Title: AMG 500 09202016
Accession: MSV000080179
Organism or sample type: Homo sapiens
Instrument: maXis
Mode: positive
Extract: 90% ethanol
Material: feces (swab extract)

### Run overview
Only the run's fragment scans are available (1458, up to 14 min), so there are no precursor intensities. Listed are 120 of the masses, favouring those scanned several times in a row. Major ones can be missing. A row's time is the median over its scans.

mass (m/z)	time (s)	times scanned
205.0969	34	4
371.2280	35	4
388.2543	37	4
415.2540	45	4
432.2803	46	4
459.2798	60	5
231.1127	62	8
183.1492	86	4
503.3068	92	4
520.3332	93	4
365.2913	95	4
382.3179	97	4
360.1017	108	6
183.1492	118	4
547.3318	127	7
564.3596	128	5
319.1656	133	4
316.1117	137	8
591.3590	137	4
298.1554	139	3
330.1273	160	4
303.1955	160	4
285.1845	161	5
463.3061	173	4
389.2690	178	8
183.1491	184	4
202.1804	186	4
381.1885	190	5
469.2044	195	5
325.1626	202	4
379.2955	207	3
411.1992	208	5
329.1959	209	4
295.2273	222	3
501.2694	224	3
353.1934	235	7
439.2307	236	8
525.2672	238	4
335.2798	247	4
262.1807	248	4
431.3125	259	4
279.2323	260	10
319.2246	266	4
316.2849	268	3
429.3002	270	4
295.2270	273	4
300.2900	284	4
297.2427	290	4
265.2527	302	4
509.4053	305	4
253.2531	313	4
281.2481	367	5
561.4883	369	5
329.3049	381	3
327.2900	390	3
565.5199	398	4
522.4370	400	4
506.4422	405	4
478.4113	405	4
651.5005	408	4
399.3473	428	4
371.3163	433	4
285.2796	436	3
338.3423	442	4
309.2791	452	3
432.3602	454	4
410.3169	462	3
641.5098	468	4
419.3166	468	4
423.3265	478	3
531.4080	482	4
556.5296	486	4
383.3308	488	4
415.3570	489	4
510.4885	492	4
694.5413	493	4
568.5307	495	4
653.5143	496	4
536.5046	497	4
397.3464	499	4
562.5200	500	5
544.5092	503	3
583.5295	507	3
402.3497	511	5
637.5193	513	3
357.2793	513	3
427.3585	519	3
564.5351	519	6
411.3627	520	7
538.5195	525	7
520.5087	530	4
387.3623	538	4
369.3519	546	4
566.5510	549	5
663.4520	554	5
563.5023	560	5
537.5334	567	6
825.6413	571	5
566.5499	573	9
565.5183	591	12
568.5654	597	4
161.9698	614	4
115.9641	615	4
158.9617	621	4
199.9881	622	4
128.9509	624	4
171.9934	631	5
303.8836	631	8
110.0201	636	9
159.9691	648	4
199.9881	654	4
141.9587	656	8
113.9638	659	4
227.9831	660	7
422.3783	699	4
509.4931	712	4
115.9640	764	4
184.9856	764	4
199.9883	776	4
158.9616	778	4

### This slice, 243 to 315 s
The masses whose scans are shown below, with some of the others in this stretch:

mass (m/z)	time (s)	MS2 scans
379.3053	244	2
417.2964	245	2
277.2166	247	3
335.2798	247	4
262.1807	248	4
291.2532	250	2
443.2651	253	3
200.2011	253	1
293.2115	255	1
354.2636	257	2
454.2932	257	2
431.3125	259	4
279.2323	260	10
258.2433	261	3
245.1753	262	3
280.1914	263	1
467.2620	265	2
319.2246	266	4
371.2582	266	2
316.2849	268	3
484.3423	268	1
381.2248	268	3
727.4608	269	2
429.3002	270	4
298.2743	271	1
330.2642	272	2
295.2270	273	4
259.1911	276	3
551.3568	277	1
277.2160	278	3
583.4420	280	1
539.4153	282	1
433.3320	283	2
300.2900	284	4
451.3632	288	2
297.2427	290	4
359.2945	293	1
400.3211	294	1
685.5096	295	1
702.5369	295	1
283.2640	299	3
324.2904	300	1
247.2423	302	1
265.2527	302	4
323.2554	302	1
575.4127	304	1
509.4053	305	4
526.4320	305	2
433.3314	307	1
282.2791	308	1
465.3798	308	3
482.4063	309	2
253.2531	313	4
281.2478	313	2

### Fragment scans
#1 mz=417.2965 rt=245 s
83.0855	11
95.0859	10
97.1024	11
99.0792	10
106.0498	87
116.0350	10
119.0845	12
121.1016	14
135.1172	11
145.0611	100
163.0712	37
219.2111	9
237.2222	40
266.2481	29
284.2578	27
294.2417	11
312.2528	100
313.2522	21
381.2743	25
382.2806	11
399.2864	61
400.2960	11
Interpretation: Likely formula C21H40N2O6 ([M+H]+, ion C21H41N2O6+).
Annotated peaks:
399.2864 C21H39N2O5+ (H2O lost)
381.2743 C21H37N2O4+ (2 H2O lost)
312.2528 C18H34NO3+ (C3H7NO3 lost)
284.2578 C17H34NO2+ (C4H7NO4 lost)
266.2481 C17H32NO+ (C4H9NO5 lost)
237.2222 C16H29O+ (C5H12N2O5 lost)
219.2111 C16H27+ (C5H14N2O6 lost)
163.0712 C5H11N2O4+
145.0611 C5H9N2O3+
135.1172 C10H15+
121.1016 C9H13+
116.0350 C4H6NO3+
106.0498 C3H8NO3+
95.0859 C7H11+
83.0855 C6H11+
Structure candidates for C21H40N2O6 [M+H]+, most likely first:
0.15 CCCCCCCCCCCCCC(O)CC(=O)NCC(=O)NC(CO)C(=O)O (in silico)
0.06 CC(C)CCCCCCCCCCC(O)CC(=O)NCC(=O)NC(CO)C(=O)O (in silico)
0.79 other

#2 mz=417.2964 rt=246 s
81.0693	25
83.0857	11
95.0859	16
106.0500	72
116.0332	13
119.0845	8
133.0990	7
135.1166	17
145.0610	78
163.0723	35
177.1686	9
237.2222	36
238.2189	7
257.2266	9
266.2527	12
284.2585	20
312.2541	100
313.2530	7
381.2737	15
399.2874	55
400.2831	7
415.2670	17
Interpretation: Likely formula C21H40N2O6 ([M+H]+, ion C21H41N2O6+).
Annotated peaks:
381.2737 C21H37N2O4+ (2 H2O lost)
312.2541 C18H34NO3+ (C3H7NO3 lost)
284.2585 C17H34NO2+ (C4H7NO4 lost)
257.2266 C19H29+
237.2222 C16H29O+ (C5H12N2O5 lost)
163.0723 C5H11N2O4+
145.0610 C5H9N2O3+
135.1166 C10H15+
106.0500 C3H8NO3+
95.0859 C7H11+
83.0857 C6H11+
81.0693 C6H9+
Structure candidates for C21H40N2O6 [M+H]+, most likely first:
0.15 CCCCCCCCCCCCCC(O)CC(=O)NCC(=O)NC(CO)C(=O)O (in silico)
0.06 CC(C)CCCCCCCCCCC(O)CC(=O)NCC(=O)NC(CO)C(=O)O (in silico)
0.79 other

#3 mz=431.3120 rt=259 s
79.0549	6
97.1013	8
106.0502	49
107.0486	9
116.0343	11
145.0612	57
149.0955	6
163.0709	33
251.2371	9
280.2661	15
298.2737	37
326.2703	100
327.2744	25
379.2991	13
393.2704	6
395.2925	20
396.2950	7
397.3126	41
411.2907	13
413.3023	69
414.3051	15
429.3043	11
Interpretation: Likely formula C22H42N2O6 ([M+H]+, ion C22H43N2O6+). Likely class: Carboxylic acids and derivatives.
Annotated peaks:
413.3023 C22H41N2O5+ (H2O lost)
326.2703 C19H36NO3+ (C3H7NO3 lost)
298.2737 C18H36NO2+ (C4H7NO4 lost)
251.2371 C17H31O+ (C5H12N2O5 lost)
163.0709 C5H11N2O4+
149.0955 C10H13O+
145.0612 C5H9N2O3+
116.0343 C4H6NO3+
107.0486 C7H7O+
106.0502 C3H8NO3+
97.1013 C7H13+
79.0549 C6H7+
Structure candidates for C22H42N2O6 [M+H]+, most likely first:
0.46 N-3-hydroxy-13-methyl-hexadecanoyl glycyl-serine, CC(C)CCCCCCCCCCCC(O)CC(=O)NCC(=O)NC(CO)C(=O)O
0.04 CCCCCCCCCCCCCCC(O)CC(=O)NCC(=O)NC(CO)C(=O)O (in silico)
0.50 other

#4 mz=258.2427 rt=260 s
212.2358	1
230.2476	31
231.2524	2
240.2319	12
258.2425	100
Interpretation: Likely formula C15H31NO2 ([M+H]+, ion C15H32NO2+).
Annotated peaks:
258.2425 precursor
240.2319 C15H30NO+ (H2O lost)
230.2476 C14H32NO+ (CO lost)

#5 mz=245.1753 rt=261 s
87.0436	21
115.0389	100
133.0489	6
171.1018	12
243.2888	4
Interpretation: Likely formula C13H24O4 ([M+H]+, ion C13H25O4+). Likely class: Fatty Acyls.
Annotated peaks:
171.1018 C9H15O3+ (C4H10O lost)
133.0489 C5H9O4+ (C8H16 lost)
115.0389 C5H7O3+ (C8H18O lost)
87.0436 C4H7O2+ (C9H18O2 lost)
Structure candidates for C13H24O4 [M+H]+, most likely first:
0.11 dibutyl pentanedioate, CCCCOC(=O)CCCC(=O)OCCCC
0.09 bis(2-methylpropyl) pentanedioate, CC(C)COC(=O)CCCC(=O)OCC(C)C
0.06 dibutyl 2-methylbutanedioate, CCCCOC(=O)CC(C)C(=O)OCCCC
0.74 other

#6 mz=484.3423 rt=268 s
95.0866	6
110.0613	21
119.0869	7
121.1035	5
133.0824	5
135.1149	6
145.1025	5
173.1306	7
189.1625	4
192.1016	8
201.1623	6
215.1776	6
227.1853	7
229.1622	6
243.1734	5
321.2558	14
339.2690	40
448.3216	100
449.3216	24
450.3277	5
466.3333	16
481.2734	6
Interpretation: Losses from the precursor: H2O to 466.3333, 2 H2O to 448.3216. No confident formula. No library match.

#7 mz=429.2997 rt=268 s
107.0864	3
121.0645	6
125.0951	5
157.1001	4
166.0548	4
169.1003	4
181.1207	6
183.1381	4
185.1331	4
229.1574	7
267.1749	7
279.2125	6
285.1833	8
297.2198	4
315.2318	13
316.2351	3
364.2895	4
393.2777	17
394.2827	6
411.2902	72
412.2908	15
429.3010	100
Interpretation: Ion formula C27H41O4+; adduct and structure open.
Annotated peaks:
429.3010 precursor
411.2902 C27H39O3+ (H2O lost)
393.2777 C27H37O2+ (2 H2O lost)
315.2318 C21H31O2+ (C6H10O2 lost)
267.1749 C19H23O+ (C8H18O3 lost)
185.1331 C14H17+
183.1381 C11H19O2+
121.0645 C8H9O+
107.0864 C8H11+

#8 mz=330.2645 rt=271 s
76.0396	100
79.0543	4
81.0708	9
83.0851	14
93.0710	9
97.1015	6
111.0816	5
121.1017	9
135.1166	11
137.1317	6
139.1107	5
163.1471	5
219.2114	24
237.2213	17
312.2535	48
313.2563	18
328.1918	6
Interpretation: Neutral formula C18H35NO4 ([M+H]+); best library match 3-hydroxyhexadecanoyl glycine, SMILES C(CCCCCCCCCC)CCC(O)CC(=O)NCC(=O)O. The spectrum does not place double bonds or branches.
Annotated peaks:
312.2535 C18H34NO3+ (H2O lost)
237.2213 C16H29O+ (C2H7NO3 lost)
219.2114 C16H27+
137.1317 C10H17+ (C8H19NO4 lost)
135.1166 C10H15+
121.1017 C9H13+
97.1015 C7H13+
83.0851 C6H11+
81.0708 C6H9+
79.0543 C6H7+
76.0396 C2H6NO2+

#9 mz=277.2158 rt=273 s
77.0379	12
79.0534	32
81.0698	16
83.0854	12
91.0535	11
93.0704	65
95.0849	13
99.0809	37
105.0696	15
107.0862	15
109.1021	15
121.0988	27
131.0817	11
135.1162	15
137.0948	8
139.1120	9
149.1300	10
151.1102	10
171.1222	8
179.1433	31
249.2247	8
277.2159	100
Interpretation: Ion formula C18H29O2+; adduct and structure open.
Annotated peaks:
277.2159 precursor
179.1433 C12H19O+ (C6H10O lost)
139.1120 C9H15O+ (C9H14O lost)
135.1162 C10H15+ (C8H14O2 lost)
109.1021 C8H13+ (C10H16O2 lost)
107.0862 C8H11+ (C10H18O2 lost)
105.0696 C8H9+ (C10H20O2 lost)
99.0809 C6H11O+ (C12H18O lost)
95.0849 C7H11+ (C11H18O2 lost)
93.0704 C7H9+ (C11H20O2 lost)
91.0535 C7H7+ (C11H22O2 lost)
83.0854 C6H11+ (C12H18O2 lost)
81.0698 C6H9+ (C12H20O2 lost)
79.0534 C6H7+ (C12H22O2 lost)
77.0379 C6H5+

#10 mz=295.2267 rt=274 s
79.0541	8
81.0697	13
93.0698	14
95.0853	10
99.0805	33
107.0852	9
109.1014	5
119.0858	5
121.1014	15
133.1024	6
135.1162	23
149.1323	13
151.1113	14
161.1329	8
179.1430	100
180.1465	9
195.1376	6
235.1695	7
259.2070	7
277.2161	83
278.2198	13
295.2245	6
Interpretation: FA 18:3;O, C18H30O3, [M+H]+ (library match).
Annotated peaks:
295.2245 precursor
277.2161 C18H29O2+ (H2O lost)
235.1695 C15H23O2+ (C3H8O lost)
195.1376 C12H19O2+ (C6H12O lost)
179.1430 C12H19O+ (C6H12O2 lost)
161.1329 C12H17+ (C6H14O3 lost)
151.1113 C10H15O+ (C8H16O2 lost)
149.1323 C11H17+ (C7H14O3 lost)
135.1162 C10H15+ (C8H16O3 lost)
121.1014 C9H13+ (C9H18O3 lost)
119.0858 C9H11+ (C9H20O3 lost)
109.1014 C8H13+ (C10H18O3 lost)
107.0852 C8H11+ (C10H20O3 lost)
99.0805 C6H11O+ (C12H20O2 lost)
95.0853 C7H11+
93.0698 C7H9+
81.0697 C6H9+
79.0541 C6H7+

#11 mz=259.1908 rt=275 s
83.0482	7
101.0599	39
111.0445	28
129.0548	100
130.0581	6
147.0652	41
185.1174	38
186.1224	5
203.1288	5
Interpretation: dibutyladipate, C14H26O4, [M+H]+, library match (level 2). SMILES CCCCOC(=O)CCCCC(=O)OCCCC.
Annotated peaks:
203.1288 C10H19O4+ from *OC(=O)CCCCC(=O)OCCCC
185.1174 C10H17O3+ from *C(=O)CCCCC(=O)OCCCC
147.0652 C6H11O4+ (C8H16 lost)
129.0548 C6H9O3+ (C8H18O lost)
111.0445 C6H7O2+
101.0599 C5H9O2+ from *C(=O)OCCCC

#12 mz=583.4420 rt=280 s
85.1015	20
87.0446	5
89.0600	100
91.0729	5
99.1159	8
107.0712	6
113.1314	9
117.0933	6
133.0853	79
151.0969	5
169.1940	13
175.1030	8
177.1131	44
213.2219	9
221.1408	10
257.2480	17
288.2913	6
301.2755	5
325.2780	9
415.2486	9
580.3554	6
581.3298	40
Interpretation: Polidocanol, CCCCCCCCCCCCOCCOCCOCCOCCOCCOCCOCCOCCOCCO or a close isomer (C30H62O10, [M+H]+). Likely class: Organooxygen compounds.
Annotated peaks:
257.2480 C16H33O2+
213.2219 C14H29O+
177.1131 C8H17O4+
151.0969 C6H15O4+
133.0853 C6H13O3+
107.0712 C4H11O3+
89.0600 C4H9O2+
87.0446 C4H7O2+
85.1015 C6H13+
Structure candidates for C30H62O10 [M+H]+, most likely first:
0.48 Polidocanol, CCCCCCCCCCCCOCCOCCOCCOCCOCCOCCOCCOCCOCCO
0.52 other

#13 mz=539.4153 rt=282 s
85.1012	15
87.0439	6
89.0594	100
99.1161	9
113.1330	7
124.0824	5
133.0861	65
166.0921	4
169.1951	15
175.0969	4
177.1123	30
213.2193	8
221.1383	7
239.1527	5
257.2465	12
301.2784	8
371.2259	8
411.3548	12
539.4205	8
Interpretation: Likely formula C28H58O9 ([M+H]+, ion C28H59O9+).
Annotated peaks:
539.4205 precursor
221.1383 C10H21O5+
177.1123 C8H17O4+
175.0969 C8H15O4+
169.1951 C12H25+
133.0861 C6H13O3+
113.1330 C8H17+
99.1161 C7H15+
89.0594 C4H9O2+
87.0439 C4H7O2+
85.1012 C6H13+
Structure candidates for C28H58O9 [M+H]+, most likely first:
0.50 Octaethylene glycol monododecyl ether, CCCCCCCCCCCCOCCOCCOCCOCCOCCOCCOCCOCCO
0.50 other

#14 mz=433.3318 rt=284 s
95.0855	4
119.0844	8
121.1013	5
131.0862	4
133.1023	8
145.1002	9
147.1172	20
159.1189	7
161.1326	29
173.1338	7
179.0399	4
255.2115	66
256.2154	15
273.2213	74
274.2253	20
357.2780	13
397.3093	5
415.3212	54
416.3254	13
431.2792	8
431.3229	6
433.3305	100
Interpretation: Likely formula C27H44O4 ([M+H]+, ion C27H45O4+).
Annotated peaks:
433.3305 precursor
415.3212 C27H43O3+ (H2O lost)
397.3093 C27H41O2+ (2 H2O lost)
357.2780 C24H37O2+ (C3H8O2 lost)
273.2213 C19H29O+ (C8H16O3 lost)
255.2115 C19H27+ (C8H18O4 lost)
161.1326 C12H17+
147.1172 C11H15+
131.0862 C10H11+
121.1013 C9H13+
95.0855 C7H11+

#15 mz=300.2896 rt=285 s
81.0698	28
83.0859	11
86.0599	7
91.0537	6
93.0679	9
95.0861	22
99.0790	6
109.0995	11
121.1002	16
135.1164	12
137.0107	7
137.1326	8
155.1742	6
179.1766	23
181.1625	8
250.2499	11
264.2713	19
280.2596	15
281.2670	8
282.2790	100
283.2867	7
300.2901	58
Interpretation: Ion formula C18H38NO2+; adduct and structure open.
Annotated peaks:
300.2901 precursor
282.2790 C18H36NO+ (H2O lost)
137.1326 C10H17+
135.1164 C10H15+
95.0861 C7H11+
91.0537 C7H7+
86.0599 C4H8NO+
83.0859 C6H11+
81.0698 C6H9+

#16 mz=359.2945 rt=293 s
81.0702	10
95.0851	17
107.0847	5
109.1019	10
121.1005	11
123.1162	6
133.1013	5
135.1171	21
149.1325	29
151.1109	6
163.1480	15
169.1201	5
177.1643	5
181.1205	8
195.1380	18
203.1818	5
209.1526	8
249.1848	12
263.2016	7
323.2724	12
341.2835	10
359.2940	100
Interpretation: Ion formula C24H39O2+; adduct and structure open. May be an in-source fragment.
Annotated peaks:
359.2940 precursor
341.2835 C24H37O+ (H2O lost)
323.2724 C24H35+ (2 H2O lost)
263.2016 C17H27O2+ (C7H12 lost)
249.1848 C16H25O2+ (C8H14 lost)
195.1380 C12H19O2+ (C12H20 lost)
177.1643 C13H21+ (C11H18O2 lost)
163.1480 C12H19+ (C12H20O2 lost)
151.1109 C10H15O+
149.1325 C11H17+
135.1171 C10H15+
133.1013 C10H13+
123.1162 C9H15+
121.1005 C9H13+
109.1019 C8H13+
107.0847 C8H11+
95.0851 C7H11+
81.0702 C6H9+

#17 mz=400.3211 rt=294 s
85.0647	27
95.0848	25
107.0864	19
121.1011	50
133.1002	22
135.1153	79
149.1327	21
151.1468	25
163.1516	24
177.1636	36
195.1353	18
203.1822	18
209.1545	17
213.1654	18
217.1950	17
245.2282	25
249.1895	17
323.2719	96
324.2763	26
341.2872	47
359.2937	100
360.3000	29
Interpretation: Tentative composition C26H42NO2+. Another ion of the same compound would help confirm this.

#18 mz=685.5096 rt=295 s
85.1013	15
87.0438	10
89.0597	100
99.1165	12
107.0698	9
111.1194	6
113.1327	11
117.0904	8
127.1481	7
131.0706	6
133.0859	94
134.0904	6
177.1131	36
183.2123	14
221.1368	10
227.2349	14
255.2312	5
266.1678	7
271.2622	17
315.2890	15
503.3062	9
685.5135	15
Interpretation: Tentatively CCCCCCCCCCCCCOCCOCCOCCOCCOCCOCCOCCOCCOCCOCCOCCO or a related isomer (C35H72O12, [M+H]+).
Annotated peaks:
685.5135 precursor
503.3062 C22H47O12+ (C13H26 lost)
315.2890 C19H39O3+
255.2312 C16H31O2+
177.1131 C8H17O4+
133.0859 C6H13O3+
131.0706 C6H11O3+
127.1481 C9H19+
117.0904 C6H13O2+
113.1327 C8H17+
107.0698 C4H11O3+
99.1165 C7H15+
89.0597 C4H9O2+
87.0438 C4H7O2+
85.1013 C6H13+
Structure candidates for C35H72O12 [M+H]+, most likely first:
0.37 CCCCCCCCCCCCCOCCOCCOCCOCCOCCOCCOCCOCCOCCOCCOCCO
0.04 CC(C)CCCCCCCCCCOCCOCCOCCOCCOCCOCCOCCOCCOCCOCCOCCO
0.59 other

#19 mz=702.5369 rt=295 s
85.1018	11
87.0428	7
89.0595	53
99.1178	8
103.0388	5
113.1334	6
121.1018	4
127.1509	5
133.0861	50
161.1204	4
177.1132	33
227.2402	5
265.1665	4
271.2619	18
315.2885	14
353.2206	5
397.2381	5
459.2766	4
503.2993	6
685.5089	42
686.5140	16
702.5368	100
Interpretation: Comes out with scan 18, and the two masses fit one molecule, C35H72O12, as [M+H]+ there and [M+NH4]+ here. Tentatively CCCCCCCCCCCCCOCCOCCOCCOCCOCCOCCOCCOCCOCCOCCOCCO or a related isomer (C35H72O12, [M+NH4]+). Likely class: Organooxygen compounds.
Annotated peaks:
702.5368 precursor
685.5089 C35H73O12+ (NH3 lost)
315.2885 C19H39O3+
177.1132 C8H17O4+
133.0861 C6H13O3+
121.1018 C9H13+
113.1334 C8H17+
103.0388 C4H7O3+
99.1178 C7H15+
89.0595 C4H9O2+
85.1018 C6H13+
Structure candidates for C35H72O12 [M+NH4]+, most likely first:
0.41 CCCCCCCCCCCCCOCCOCCOCCOCCOCCOCCOCCOCCOCCOCCOCCO
0.07 CC(C)CCCCCCCCCCOCCOCCOCCOCCOCCOCCOCCOCCOCCOCCOCCO
0.52 other

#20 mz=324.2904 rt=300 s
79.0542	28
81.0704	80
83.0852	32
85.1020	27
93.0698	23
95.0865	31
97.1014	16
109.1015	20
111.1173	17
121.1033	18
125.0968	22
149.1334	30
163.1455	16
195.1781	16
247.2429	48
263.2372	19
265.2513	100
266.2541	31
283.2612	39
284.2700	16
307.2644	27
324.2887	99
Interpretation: Tentative composition C20H38NO2+.
Annotated peaks:
324.2887 precursor
307.2644 C20H35O2+ (NH3 lost)
263.2372 C18H31O+ (C2H7NO lost)
247.2429 C18H31+ (C2H7NO2 lost)
149.1334 C11H17+ (C9H21NO2 lost)
125.0968 C8H13O+ (C12H25NO lost)
111.1173 C8H15+
109.1015 C8H13+
97.1014 C7H13+
95.0865 C7H11+
93.0698 C7H9+
85.1020 C6H13+
83.0852 C6H11+
81.0704 C6H9+
79.0542 C6H7+

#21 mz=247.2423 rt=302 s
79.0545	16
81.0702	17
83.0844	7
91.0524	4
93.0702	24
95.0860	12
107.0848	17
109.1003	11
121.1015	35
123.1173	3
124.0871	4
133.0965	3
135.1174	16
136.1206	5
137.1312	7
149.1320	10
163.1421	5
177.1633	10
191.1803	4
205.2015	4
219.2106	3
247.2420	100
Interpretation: Ion formula C18H31+; adduct and structure open.
Annotated peaks:
247.2420 precursor
219.2106 C16H27+ (C2H4 lost)
191.1803 C14H23+ (C4H8 lost)
177.1633 C13H21+ (C5H10 lost)
149.1320 C11H17+ (C7H14 lost)
135.1174 C10H15+ (C8H16 lost)
123.1173 C9H15+ (C9H16 lost)
121.1015 C9H13+ (C9H18 lost)
109.1003 C8H13+ (C10H18 lost)
107.0848 C8H11+ (C10H20 lost)
95.0860 C7H11+ (C11H20 lost)
93.0702 C7H9+ (C11H22 lost)
81.0702 C6H9+ (C12H22 lost)
79.0545 C6H7+ (C12H24 lost)
Structure candidates, most likely first:
0.06 octadeca-7,9,12-trien-6-ol, CCCCCC=CCC=CC=CC(O)CCCCC as [M+H-H2O]+
0.05 octadeca-9,12,15-trien-8-ol, CCC=CCC=CCC=CC(O)CCCCCCC as [M+H-H2O]+
0.03 octadeca-3,6,9,12-tetraene, CCC=CCC=CCC=CCC=CCCCCC as [M+H]+
0.86 other

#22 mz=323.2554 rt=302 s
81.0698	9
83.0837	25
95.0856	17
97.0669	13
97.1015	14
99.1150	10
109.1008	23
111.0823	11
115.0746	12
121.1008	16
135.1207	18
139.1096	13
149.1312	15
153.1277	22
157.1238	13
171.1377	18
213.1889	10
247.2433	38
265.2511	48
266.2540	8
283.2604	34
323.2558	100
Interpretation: Tentative composition C18H36NaO3+.

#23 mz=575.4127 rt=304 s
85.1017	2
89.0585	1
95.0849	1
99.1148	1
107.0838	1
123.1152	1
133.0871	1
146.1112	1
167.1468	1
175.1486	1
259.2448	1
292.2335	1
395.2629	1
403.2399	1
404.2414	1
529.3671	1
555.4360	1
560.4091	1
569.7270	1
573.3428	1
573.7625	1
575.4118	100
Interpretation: Tentative composition C29H60NaO9+. Another ion of the same compound would help confirm this.

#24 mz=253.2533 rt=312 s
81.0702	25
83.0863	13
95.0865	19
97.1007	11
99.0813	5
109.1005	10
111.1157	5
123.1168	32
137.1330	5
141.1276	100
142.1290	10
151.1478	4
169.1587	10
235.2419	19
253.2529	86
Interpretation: Likely formula C17H32O ([M+H]+, ion C17H33O+).
Annotated peaks:
253.2529 precursor
235.2419 C17H31+ (H2O lost)
169.1587 C11H21O+ (C6H12 lost)
151.1478 C11H19+ (C6H14O lost)
141.1276 C9H17O+ (C8H16 lost)
137.1330 C10H17+ (C7H16O lost)
123.1168 C9H15+ (C8H18O lost)
109.1005 C8H13+ (C9H20O lost)
99.0813 C6H11O+ (C11H22 lost)
97.1007 C7H13+ (C10H20O lost)
95.0865 C7H11+ (C10H22O lost)
83.0863 C6H11+ (C11H22O lost)
81.0702 C6H9+ (C11H24O lost)

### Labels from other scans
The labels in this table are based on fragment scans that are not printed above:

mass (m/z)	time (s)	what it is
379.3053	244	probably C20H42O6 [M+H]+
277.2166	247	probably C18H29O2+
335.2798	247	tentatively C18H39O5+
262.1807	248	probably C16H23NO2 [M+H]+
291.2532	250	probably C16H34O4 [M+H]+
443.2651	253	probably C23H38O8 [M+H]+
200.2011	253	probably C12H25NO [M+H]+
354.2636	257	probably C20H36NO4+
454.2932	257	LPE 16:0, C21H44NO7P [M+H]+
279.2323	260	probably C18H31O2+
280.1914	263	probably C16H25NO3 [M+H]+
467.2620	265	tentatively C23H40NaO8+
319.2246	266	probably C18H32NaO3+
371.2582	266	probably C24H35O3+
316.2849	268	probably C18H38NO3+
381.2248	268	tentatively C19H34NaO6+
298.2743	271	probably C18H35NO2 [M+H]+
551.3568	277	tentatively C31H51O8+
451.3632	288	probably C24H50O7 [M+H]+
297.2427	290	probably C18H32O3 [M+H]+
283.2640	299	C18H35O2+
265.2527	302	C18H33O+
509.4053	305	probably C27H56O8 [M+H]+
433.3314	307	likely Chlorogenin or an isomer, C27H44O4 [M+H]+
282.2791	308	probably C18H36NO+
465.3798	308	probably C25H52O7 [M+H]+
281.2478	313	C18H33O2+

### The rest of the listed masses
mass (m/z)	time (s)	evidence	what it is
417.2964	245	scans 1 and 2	probably C21H40N2O6 [M+H]+
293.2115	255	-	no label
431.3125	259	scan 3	probably C22H42N2O6 [M+H]+
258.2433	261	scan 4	probably C15H31NO2 [M+H]+
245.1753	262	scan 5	probably C13H24O4 [M+H]+
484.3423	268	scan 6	no label
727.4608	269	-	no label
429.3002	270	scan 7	C27H41O4+
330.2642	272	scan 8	putatively 3-hydroxyhexadecanoyl glycine or an isomer, C18H35NO4 [M+H]+
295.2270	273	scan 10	putatively FA 18:3;O, C18H30O3 [M+H]+
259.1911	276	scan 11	putatively dibutyladipate, C14H26O4 [M+H]+, usually a lab contaminant
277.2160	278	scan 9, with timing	probably [M+H-H2O]+ of the molecule that gives 295.2270 (putatively FA 18:3;O)
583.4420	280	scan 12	Polidocanol or an isomer, C30H62O10 [M+H]+, usually a lab contaminant
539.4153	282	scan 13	probably C28H58O9 [M+H]+
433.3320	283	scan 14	probably C27H44O4 [M+H]+
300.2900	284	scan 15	C18H38NO2+
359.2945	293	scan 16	C24H39O2+
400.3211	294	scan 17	tentatively C26H42NO2+
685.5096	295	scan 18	tentatively CCCCCCCCCCCCCOCCOCCOCCOCCOCCOCCOCCOCCOCCOCCOCCO or an isomer, C35H72O12 [M+H]+, usually a lab contaminant
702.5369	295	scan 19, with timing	probably [M+NH4]+ of the molecule that gives 685.5096 (C35H72O12), usually a lab contaminant
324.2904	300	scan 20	tentatively C20H38NO2+
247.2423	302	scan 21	C18H31+
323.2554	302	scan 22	tentatively C18H36NaO3+
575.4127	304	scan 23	tentatively C29H60NaO9+
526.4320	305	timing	probably [M+NH4]+ of the molecule that gives 509.4053 (C27H56O8)
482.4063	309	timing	probably [M+NH4]+ of the molecule that gives 465.3798 (C25H52O7)
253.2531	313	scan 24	probably C17H32O [M+H]+

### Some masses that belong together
- At 273 s, 2 masses probably come from one molecule, putatively FA 18:3;O (C18H30O3): 295.2270 [M+H]+ and 277.2160 [M+H-H2O]+.
- At 295 s, 2 masses probably come from one molecule, tentatively CCCCCCCCCCCCCOCCOCCOCCOCCOCCOCCOCCOCCOCCOCCOCCO or an isomer (C35H72O12), usually a lab contaminant: 685.5096 [M+H]+ and 702.5369 [M+NH4]+.
- At 305 s, 2 masses probably come from one molecule, C27H56O8: 509.4053 [M+H]+ and 526.4320 [M+NH4]+.
- At 308 s, 2 masses probably come from one molecule, C25H52O7: 465.3798 [M+H]+ and 482.4063 [M+NH4]+.